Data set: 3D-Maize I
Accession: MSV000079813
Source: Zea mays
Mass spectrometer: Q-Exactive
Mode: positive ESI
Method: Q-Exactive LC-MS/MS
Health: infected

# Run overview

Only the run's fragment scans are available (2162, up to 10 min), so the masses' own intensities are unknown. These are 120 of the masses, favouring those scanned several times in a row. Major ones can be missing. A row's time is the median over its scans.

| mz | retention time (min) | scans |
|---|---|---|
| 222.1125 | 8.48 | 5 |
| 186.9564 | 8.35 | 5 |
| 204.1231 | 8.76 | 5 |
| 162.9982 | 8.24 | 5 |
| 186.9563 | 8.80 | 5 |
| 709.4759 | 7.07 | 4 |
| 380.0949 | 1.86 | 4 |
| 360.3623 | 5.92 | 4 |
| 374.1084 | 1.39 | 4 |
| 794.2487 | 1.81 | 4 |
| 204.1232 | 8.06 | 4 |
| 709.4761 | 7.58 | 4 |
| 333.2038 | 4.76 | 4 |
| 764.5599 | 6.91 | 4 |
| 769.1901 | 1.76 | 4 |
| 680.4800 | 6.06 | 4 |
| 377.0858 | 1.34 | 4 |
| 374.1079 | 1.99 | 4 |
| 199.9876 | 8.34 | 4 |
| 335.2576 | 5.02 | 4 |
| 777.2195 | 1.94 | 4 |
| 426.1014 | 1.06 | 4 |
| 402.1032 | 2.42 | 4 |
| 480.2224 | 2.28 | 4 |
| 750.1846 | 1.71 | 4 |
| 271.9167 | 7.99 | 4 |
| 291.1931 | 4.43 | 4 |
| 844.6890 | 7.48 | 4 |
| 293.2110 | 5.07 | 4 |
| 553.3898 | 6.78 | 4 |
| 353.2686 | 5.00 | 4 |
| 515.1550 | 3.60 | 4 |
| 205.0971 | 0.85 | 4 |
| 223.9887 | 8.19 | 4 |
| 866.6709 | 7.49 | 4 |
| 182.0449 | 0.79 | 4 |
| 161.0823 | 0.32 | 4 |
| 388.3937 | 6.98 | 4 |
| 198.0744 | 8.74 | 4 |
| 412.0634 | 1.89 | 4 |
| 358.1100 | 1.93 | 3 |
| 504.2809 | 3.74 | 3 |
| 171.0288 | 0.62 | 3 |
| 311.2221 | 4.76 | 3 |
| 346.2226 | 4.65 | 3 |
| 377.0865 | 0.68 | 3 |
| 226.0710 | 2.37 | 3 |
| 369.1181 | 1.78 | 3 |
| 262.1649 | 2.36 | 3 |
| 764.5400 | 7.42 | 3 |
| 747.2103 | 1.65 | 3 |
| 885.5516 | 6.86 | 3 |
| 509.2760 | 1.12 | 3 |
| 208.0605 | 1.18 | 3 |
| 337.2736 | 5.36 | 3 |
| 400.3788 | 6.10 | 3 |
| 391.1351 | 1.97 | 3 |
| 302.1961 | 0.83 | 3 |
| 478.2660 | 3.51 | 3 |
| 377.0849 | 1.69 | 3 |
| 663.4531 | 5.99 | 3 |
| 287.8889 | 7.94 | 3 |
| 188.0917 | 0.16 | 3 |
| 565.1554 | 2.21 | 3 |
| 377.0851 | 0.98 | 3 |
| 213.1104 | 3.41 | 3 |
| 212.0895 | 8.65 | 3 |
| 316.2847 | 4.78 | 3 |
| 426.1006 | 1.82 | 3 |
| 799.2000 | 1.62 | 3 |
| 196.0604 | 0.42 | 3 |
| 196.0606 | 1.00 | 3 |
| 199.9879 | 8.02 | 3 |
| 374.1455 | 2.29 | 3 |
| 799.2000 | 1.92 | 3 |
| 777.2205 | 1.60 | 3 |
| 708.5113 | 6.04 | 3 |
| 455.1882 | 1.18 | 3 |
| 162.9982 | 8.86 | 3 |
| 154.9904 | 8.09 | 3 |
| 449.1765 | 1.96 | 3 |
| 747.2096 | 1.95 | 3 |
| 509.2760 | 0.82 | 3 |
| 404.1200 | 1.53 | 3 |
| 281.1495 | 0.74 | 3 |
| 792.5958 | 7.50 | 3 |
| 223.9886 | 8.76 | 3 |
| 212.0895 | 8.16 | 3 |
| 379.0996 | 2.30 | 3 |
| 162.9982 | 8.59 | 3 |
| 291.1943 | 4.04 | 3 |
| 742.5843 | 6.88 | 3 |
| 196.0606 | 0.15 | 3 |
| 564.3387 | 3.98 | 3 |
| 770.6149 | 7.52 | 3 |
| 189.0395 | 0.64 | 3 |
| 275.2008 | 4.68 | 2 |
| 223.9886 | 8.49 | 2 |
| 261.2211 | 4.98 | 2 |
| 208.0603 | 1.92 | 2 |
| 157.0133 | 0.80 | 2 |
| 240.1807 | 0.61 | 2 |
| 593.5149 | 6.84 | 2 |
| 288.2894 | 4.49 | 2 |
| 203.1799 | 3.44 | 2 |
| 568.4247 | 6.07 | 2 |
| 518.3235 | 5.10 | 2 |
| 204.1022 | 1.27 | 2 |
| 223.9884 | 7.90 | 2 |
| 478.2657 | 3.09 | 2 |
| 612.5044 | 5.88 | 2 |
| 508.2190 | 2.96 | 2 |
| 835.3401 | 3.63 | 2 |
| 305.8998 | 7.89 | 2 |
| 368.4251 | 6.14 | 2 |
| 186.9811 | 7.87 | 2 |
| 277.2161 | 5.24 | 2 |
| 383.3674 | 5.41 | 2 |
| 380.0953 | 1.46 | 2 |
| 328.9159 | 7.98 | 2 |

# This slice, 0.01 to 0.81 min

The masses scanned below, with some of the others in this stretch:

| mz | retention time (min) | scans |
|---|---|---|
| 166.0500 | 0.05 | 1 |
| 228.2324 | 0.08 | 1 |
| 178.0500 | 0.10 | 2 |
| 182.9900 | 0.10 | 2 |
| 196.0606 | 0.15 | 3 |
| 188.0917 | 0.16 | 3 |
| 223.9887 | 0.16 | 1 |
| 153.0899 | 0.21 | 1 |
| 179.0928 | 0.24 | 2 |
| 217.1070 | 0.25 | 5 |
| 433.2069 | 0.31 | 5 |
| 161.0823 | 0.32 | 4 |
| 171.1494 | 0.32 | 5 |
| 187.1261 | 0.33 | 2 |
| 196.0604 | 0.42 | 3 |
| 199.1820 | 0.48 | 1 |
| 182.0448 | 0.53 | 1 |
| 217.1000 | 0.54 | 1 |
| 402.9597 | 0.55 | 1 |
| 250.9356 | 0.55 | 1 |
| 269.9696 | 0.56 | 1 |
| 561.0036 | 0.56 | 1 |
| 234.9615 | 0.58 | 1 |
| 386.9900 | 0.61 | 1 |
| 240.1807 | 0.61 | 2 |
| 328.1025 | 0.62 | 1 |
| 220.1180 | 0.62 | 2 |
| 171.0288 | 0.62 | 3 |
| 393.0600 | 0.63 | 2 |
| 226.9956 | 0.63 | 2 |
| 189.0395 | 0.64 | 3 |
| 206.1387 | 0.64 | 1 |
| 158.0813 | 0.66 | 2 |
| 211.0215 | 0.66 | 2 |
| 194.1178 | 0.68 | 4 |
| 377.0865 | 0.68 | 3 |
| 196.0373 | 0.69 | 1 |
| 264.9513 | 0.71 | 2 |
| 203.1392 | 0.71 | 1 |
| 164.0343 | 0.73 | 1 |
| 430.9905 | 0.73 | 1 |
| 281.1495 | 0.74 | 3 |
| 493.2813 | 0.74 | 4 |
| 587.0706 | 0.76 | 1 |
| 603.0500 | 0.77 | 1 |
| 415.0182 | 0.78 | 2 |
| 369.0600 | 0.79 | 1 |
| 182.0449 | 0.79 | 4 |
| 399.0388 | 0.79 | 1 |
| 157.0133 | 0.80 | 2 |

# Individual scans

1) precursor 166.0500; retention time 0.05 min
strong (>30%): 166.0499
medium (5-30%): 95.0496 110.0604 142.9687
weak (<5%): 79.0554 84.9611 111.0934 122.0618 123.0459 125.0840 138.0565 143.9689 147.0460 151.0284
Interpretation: Tentative composition C8H8NO3+. This scan alone may not settle the call.

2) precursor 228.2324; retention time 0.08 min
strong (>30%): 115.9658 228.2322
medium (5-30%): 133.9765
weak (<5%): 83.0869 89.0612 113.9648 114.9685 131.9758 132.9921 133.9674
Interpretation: Tentative composition C14H30NO+. This scan alone may not settle the call.

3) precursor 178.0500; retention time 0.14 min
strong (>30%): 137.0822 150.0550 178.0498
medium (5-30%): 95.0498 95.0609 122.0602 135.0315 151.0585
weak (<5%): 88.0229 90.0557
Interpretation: Tentative composition C9H8NO3+.
Possible structures (probability): 5-Methoxyisatin, COc1ccc2c(c1)C(=O)C(=O)N2 as [M+H]+: 9%; 2-Hydroxy-7-methoxy-2H-1,4-benzoxazin-3(4H)-one, COc1ccc2c(c1)OC(O)C(=O)N2 as [M+H-H2O]+: 9%; none of these: 82%
Peaks: 95.0498 C6H7O+ loss of C3HNO2; 122.0602 C7H8NO+ loss of C2O2; 150.0550 C8H8NO2+ loss of CO; 178.0498 precursor

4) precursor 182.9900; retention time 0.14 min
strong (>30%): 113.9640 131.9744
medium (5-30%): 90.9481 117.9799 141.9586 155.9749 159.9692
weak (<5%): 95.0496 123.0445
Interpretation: Reads as inorganic or metal-containing ion.

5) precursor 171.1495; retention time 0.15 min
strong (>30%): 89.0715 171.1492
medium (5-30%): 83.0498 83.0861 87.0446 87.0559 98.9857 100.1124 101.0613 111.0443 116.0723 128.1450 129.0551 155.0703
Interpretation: Tentative composition C9H19N2O+.

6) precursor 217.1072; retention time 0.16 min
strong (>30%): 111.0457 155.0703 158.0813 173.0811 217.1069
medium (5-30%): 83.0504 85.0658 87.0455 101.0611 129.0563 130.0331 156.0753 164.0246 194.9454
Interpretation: Tentative composition C10H17O5+. The call may need more than this one scan.
Possible structures (probability): Lactone G (AA-DEG), O=C1CCCCC(=O)OCCOCCO1 as [M+H]+: 27%; bis(2-hydroxyethyl) hexanedioate, O=C(CCCCC(=O)OCCO)OCCO as [M+H-H2O]+: 11%; none of these: 62%
Peaks: 85.0658 C5H9O+; 155.0703 C8H11O3+ loss of C2H6O2; 173.0811 C8H13O4+ loss of C2H4O; 217.1069 precursor

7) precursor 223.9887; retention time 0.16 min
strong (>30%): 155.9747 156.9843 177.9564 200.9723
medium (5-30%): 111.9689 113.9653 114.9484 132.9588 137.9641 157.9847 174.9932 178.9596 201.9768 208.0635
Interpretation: Reads as inorganic or metal-containing ion.

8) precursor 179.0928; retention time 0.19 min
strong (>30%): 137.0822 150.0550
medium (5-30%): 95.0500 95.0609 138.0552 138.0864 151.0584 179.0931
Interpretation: Tentative composition C8H11N4O+.
Peaks: 95.0500 C6H7O+ loss of C2H4N4; 95.0609 C5H7N2+ loss of C3H4N2O; 137.0822 C6H9N4+ loss of C2H2O; 179.0931 precursor

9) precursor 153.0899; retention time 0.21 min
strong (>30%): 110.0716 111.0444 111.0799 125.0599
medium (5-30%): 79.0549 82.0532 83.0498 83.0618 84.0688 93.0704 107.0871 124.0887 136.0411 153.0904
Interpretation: Neutral losses: C2H4 to 125.0599, C2H2O to 111.0799. Fragments with one fitting formula: 125.0599 C7H9O2+, 111.0444 C6H7O2+, 110.0716 C5H8N3+, 93.0704 C7H9+, 83.0498 C5H7O+, 79.0549 C6H7+. Often a marker: 110.0716 (histidine immonium); isomers are possible.

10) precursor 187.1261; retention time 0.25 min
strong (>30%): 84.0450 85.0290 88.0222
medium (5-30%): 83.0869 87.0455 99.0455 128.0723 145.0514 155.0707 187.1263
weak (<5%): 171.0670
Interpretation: Tentative composition C9H19N2S+. The call may need more than this one scan. Some main peaks are unassigned, so the spectrum may be mixed.

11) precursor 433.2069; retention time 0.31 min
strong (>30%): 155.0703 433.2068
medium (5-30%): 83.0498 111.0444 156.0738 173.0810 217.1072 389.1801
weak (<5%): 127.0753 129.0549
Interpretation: [M+H]+ of C20H32O10; best candidate, uncertain: 1,4,7,14,17,20-hexaoxacyclohexacosane-8,13,21,26-tetrone, O=C1CCCCC(=O)OCCOCCOC(=O)CCCCC(=O)OCCOCCO1. Likely class: Carboxylic acids and derivatives.
Possible structures for C20H32O10 [M+H]+ (probability): 1,4,7,14,17,20-hexaoxacyclohexacosane-8,13,21,26-tetrone, O=C1CCCCC(=O)OCCOCCOC(=O)CCCCC(=O)OCCOCCO1: 67%; none of these: 33%
Peaks: 83.0498 C5H7O+; 111.0444 C6H7O2+; 127.0753 C7H11O2+; 129.0549 C6H9O3+; 155.0703 C8H11O3+; 173.0810 C8H13O4+; 217.1072 C10H17O5+; 389.1801 C18H29O9+ loss of C2H4O; 433.2068 precursor

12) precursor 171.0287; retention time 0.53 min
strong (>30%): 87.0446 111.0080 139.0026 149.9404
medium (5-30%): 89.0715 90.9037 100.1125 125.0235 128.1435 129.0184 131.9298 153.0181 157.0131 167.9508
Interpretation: C7H7O5+; most likely C7H6O5 as [M+H]+. No structure assigned.
Peaks: 87.0446 C4H7O2+ loss of C3O3; 111.0080 C5H3O3+ loss of C2H4O2; 125.0235 C6H5O3+ loss of CH2O2; 129.0184 C5H5O4+ loss of C2H2O; 153.0181 C7H5O4+ loss of H2O; 157.0131 C6H5O5+ loss of CH2

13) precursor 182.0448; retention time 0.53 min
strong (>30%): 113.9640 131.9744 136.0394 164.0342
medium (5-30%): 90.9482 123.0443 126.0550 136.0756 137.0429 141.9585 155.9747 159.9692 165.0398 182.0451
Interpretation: [M+H]+ of C8H7NO4, probably DIBOA, O=C1C(O)Oc2ccccc2N1O. Some main peaks are unassigned, so the spectrum may be mixed.

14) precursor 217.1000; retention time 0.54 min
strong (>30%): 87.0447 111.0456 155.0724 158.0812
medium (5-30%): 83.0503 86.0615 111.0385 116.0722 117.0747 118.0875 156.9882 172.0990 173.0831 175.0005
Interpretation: Fragments with one fitting formula: 87.0447 C4H7O2+.

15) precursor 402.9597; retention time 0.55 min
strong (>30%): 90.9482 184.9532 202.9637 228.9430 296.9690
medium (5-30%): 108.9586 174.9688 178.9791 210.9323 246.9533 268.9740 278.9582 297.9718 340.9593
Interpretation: Reads as inorganic or metal-containing ion.

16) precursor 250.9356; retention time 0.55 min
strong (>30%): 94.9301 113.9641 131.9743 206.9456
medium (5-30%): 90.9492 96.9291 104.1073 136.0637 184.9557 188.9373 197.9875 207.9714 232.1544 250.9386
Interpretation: Reads as inorganic or metal-containing ion.

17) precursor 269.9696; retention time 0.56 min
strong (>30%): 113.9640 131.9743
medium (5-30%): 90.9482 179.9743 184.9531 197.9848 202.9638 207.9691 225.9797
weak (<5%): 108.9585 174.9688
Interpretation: Reads as inorganic or metal-containing ion.

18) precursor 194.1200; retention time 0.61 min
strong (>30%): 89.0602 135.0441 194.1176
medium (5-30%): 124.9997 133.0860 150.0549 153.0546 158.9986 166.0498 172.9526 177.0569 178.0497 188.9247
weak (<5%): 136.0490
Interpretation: C11H16NO2+; most likely C11H15NO2 as [M+H]+. No structure assigned.
Peaks: 135.0441 C8H7O2+ loss of C3H9N; 150.0549 C8H8NO2+ loss of C3H8; 194.1176 precursor

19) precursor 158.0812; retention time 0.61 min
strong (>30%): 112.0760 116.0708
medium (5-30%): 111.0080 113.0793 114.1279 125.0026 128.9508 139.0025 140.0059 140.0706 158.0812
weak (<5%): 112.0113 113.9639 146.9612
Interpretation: Tentatively N-acetylproline, CC(=O)N1CCCC1C(=O)O or a related isomer (C7H11NO3, [M+H]+).
Possible structures for C7H11NO3 [M+H]+ (probability): N-acetylproline, CC(=O)N1CCCC1C(=O)O: 49%; none of these: 51%
Peaks: 112.0760 C6H10NO+ loss of CH2O2; 116.0708 C5H10NO2+ loss of C2H2O; 140.0706 C7H10NO2+ loss of H2O; 158.0812 precursor

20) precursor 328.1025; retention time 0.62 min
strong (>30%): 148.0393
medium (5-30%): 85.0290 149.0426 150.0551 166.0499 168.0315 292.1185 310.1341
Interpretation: C14H18NO8+; most likely C14H17NO8 as [M+H]+. No structure assigned. This scan alone may not settle the call.
Peaks: 85.0290 C4H5O2+; 148.0393 C8H6NO2+; 150.0551 C8H8NO2+; 166.0499 C8H8NO3+

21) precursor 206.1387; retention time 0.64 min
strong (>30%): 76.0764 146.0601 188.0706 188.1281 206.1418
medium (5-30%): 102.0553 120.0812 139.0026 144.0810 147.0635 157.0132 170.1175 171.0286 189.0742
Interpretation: Neutral losses: H2O to 188.1281, 2 H2O to 170.1175. Fragments with one fitting formula: 102.0553 C4H8NO2+, 76.0764 C3H10NO+.

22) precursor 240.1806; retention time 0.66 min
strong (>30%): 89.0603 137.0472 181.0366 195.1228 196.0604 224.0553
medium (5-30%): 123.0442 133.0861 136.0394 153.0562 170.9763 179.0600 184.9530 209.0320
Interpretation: C10H26NO5+; most likely C10H22O5 as [M+NH4]+. No structure assigned. Some main peaks are unassigned, so the spectrum may be mixed.

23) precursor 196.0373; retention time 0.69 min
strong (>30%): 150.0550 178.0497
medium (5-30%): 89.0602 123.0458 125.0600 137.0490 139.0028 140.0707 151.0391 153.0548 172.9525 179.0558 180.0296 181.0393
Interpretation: Composition C7H11KNO3+; not identified further. Another ion of the same compound would help confirm this. Some main peaks are unassigned, so the spectrum may be mixed.

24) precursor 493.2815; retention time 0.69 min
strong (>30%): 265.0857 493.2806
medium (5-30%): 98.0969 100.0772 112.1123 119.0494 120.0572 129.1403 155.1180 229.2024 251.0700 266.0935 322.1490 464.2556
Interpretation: Tentatively O=C1C2c3cc(ccc3OC2c2ccc(O)cc2)C2CC(O)=NCCCN1CCCCNCCCN2 or a related isomer (C28H36N4O4, [M+H]+). Likely class: 2-arylbenzofuran flavonoids.
Possible structures for C28H36N4O4 [M+H]+ (probability): O=C1C2c3cc(ccc3OC2c2ccc(O)cc2)C2CC(O)=NCCCN1CCCCNCCCN2: 35%; O=C1CC2NCCCNCCCCN(CCCN1)C(=O)C=Cc1ccc(O)c(c1)Oc1ccc2cc1: 12%; O=C1CC2NCCCNCCCCN(CCCN1)C(=O)C1c3c(cccc32)OC1c1ccc(O)cc1: 11%; O=C1CC2NCCCCNCCCN(CCCN1)C(=O)C1c3cc2ccc3OC1c1ccc(O)cc1: 6%; none of these: 36%
Peaks: 98.0969 C6H12N+; 112.1123 C7H14N+; 119.0494 C8H7O+; 120.0572 C8H8O+•; 155.1180 C8H15N2O+; 229.2024 C11H25N4O+; 251.0700 C16H11O3+; 265.0857 C17H13O3+; 266.0935 C15H12N3O2+; 464.2556 C27H34N3O4+ loss of CH3N; 493.2806 precursor

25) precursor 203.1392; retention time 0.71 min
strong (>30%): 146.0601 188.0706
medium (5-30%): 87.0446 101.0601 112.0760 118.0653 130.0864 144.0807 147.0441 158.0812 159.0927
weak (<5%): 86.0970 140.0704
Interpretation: Tentative composition C9H19N2O3+. The call may need more than this one scan. Some main peaks are unassigned, so the spectrum may be mixed.

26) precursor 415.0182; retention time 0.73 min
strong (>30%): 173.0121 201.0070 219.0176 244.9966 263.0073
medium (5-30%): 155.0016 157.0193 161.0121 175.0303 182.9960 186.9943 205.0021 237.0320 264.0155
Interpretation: Reads as metal adduct ion.

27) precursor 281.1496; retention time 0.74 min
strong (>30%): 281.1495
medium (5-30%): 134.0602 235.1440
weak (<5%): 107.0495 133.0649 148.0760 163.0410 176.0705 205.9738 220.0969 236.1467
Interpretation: Tentative composition C14H21N2O4+. Likely class: Carboxylic acids and derivatives.
Possible structures for C14H20N2O4 [M+H]+ (probability): CCC(C)C(N=Cc1c(CO)cnc(C)c1O)C(=O)O: 17%; Val-Tyr, CC(C)C(N)C(=O)NC(Cc1ccc(O)cc1)C(=O)O: 3%; none of these: 80%
Peaks: 107.0495 C7H7O+; 133.0649 C9H9O+; 134.0602 C8H8NO+; 148.0760 C9H10NO+; 176.0705 C10H10NO2+; 220.0969 C12H14NO3+ loss of C2H7NO; 235.1440 C13H19N2O2+ loss of CH2O2; 281.1495 precursor

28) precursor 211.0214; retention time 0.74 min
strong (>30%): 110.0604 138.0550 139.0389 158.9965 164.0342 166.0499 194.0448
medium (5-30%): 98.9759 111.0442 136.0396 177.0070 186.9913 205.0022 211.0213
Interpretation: Composition C7H8NaO6+; not identified further. Another ion of the same compound would help confirm this. Some main peaks are unassigned, so the spectrum may be mixed.

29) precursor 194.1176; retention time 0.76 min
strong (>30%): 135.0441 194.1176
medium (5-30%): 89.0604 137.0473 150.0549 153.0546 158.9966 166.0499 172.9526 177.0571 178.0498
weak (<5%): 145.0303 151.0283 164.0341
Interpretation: Tentative composition C11H16NO2+.

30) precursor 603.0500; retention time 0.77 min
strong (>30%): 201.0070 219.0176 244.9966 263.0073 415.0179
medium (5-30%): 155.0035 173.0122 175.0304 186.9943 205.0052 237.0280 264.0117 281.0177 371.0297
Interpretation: Formula candidates: C27H20N2NaO9S2+, score 0.12.

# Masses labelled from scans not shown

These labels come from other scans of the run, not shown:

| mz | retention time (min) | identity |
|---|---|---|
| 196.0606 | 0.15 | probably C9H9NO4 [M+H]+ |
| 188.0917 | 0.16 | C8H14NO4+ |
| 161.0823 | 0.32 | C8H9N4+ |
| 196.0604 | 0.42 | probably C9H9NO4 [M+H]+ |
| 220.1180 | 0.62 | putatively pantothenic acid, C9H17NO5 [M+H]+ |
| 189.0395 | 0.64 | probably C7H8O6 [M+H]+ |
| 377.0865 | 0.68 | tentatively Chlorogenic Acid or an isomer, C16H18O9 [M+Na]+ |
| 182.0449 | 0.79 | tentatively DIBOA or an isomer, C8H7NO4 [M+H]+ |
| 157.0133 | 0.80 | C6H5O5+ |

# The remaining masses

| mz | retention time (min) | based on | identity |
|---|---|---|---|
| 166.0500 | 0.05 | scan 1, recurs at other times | tentatively C8H8NO3+ (perhaps background, or a peak's tail) |
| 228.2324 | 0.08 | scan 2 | tentatively C14H30NO+ |
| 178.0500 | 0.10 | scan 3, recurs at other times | tentatively C9H8NO3+ (perhaps background, or a peak's tail) |
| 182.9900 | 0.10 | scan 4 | probably an inorganic or metal-containing ion |
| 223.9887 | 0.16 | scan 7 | probably an inorganic or metal-containing ion |
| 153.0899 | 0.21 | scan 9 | not assigned |
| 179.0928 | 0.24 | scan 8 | tentatively C8H11N4O+ |
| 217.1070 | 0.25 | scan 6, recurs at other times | tentatively C10H17O5+ (perhaps background, or a peak's tail) |
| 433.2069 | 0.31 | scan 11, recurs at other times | tentatively 1,4,7,14,17,20-hexaoxacyclohexacosane-8,13,21,26-tetrone, C20H32O10 [M+H]+, usually a lab contaminant (perhaps background, or a peak's tail) |
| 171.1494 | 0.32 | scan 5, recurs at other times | tentatively C9H19N2O+ (perhaps background, or a peak's tail) |
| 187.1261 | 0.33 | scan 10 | tentatively C9H19N2S+ (the spectrum may be mixed) |
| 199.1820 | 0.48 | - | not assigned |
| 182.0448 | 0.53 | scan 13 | likely DIBOA, C8H7NO4 [M+H]+ (the spectrum may be mixed) |
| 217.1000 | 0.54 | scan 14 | not assigned |
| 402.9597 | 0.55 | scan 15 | probably an inorganic or metal-containing ion |
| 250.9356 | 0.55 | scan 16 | probably an inorganic or metal-containing ion |
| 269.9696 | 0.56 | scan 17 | probably an inorganic or metal-containing ion |
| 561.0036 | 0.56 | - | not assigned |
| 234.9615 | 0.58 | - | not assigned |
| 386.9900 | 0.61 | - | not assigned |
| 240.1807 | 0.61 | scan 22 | probably C10H22O5 [M+NH4]+ (the spectrum may be mixed) |
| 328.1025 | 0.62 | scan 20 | probably C14H17NO8 [M+H]+ |
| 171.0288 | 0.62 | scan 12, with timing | probably [M+H-H2O]+ of the molecule that gives 189.0395 (C7H8O6) |
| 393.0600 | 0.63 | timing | probably [M+K]+ of the molecule that gives 377.0865 (tentatively Chlorogenic Acid or an isomer) |
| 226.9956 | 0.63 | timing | probably [M+K]+ of the molecule that gives 189.0395 (C7H8O6) |
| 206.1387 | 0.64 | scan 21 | not assigned |
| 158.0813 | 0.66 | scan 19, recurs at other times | tentatively N-acetylproline or an isomer, C7H11NO3 [M+H]+ (perhaps background, or a peak's tail) |
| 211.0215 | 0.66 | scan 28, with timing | probably [M+Na]+ of the molecule that gives 189.0395 (C7H8O6) |
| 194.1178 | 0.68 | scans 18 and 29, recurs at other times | probably C11H15NO2 [M+H]+ (perhaps background, or a peak's tail) |
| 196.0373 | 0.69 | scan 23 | probably C7H11KNO3+ (the spectrum may be mixed) |
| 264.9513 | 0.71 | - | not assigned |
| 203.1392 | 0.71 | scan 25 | tentatively C9H19N2O3+ (the spectrum may be mixed) |
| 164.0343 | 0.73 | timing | probably [M+H-H2O]+ of the molecule that gives 182.0449 (tentatively DIBOA or an isomer) |
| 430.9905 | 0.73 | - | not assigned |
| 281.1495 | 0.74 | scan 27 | tentatively C14H21N2O4+ |
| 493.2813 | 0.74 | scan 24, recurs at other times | tentatively O=C1C2c3cc(ccc3OC2c2ccc(O)cc2)C2CC(O)=NCCCN1CCCCNCCCN2 or an isomer, C28H36N4O4 [M+H]+ (perhaps background, or a peak's tail) |
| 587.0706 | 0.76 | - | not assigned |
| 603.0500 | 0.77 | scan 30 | not assigned |
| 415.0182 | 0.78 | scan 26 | probably a metal adduct ion |
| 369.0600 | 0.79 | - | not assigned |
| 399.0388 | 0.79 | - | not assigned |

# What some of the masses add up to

- At 0.64 min, 4 masses probably come from one molecule, C7H8O6: 189.0395 [M+H]+, 211.0215 [M+Na]+, 226.9956 [M+K]+ and 171.0288 [M+H-H2O]+.
- At 0.68 min, 2 masses probably come from one molecule, tentatively Chlorogenic Acid or an isomer (C16H18O9): 377.0865 [M+Na]+ and 393.0600 [M+K]+.
- At 0.79 min, 2 masses probably come from one molecule, tentatively DIBOA or an isomer (C8H7NO4): 182.0449 [M+H]+ and 164.0343 [M+H-H2O]+.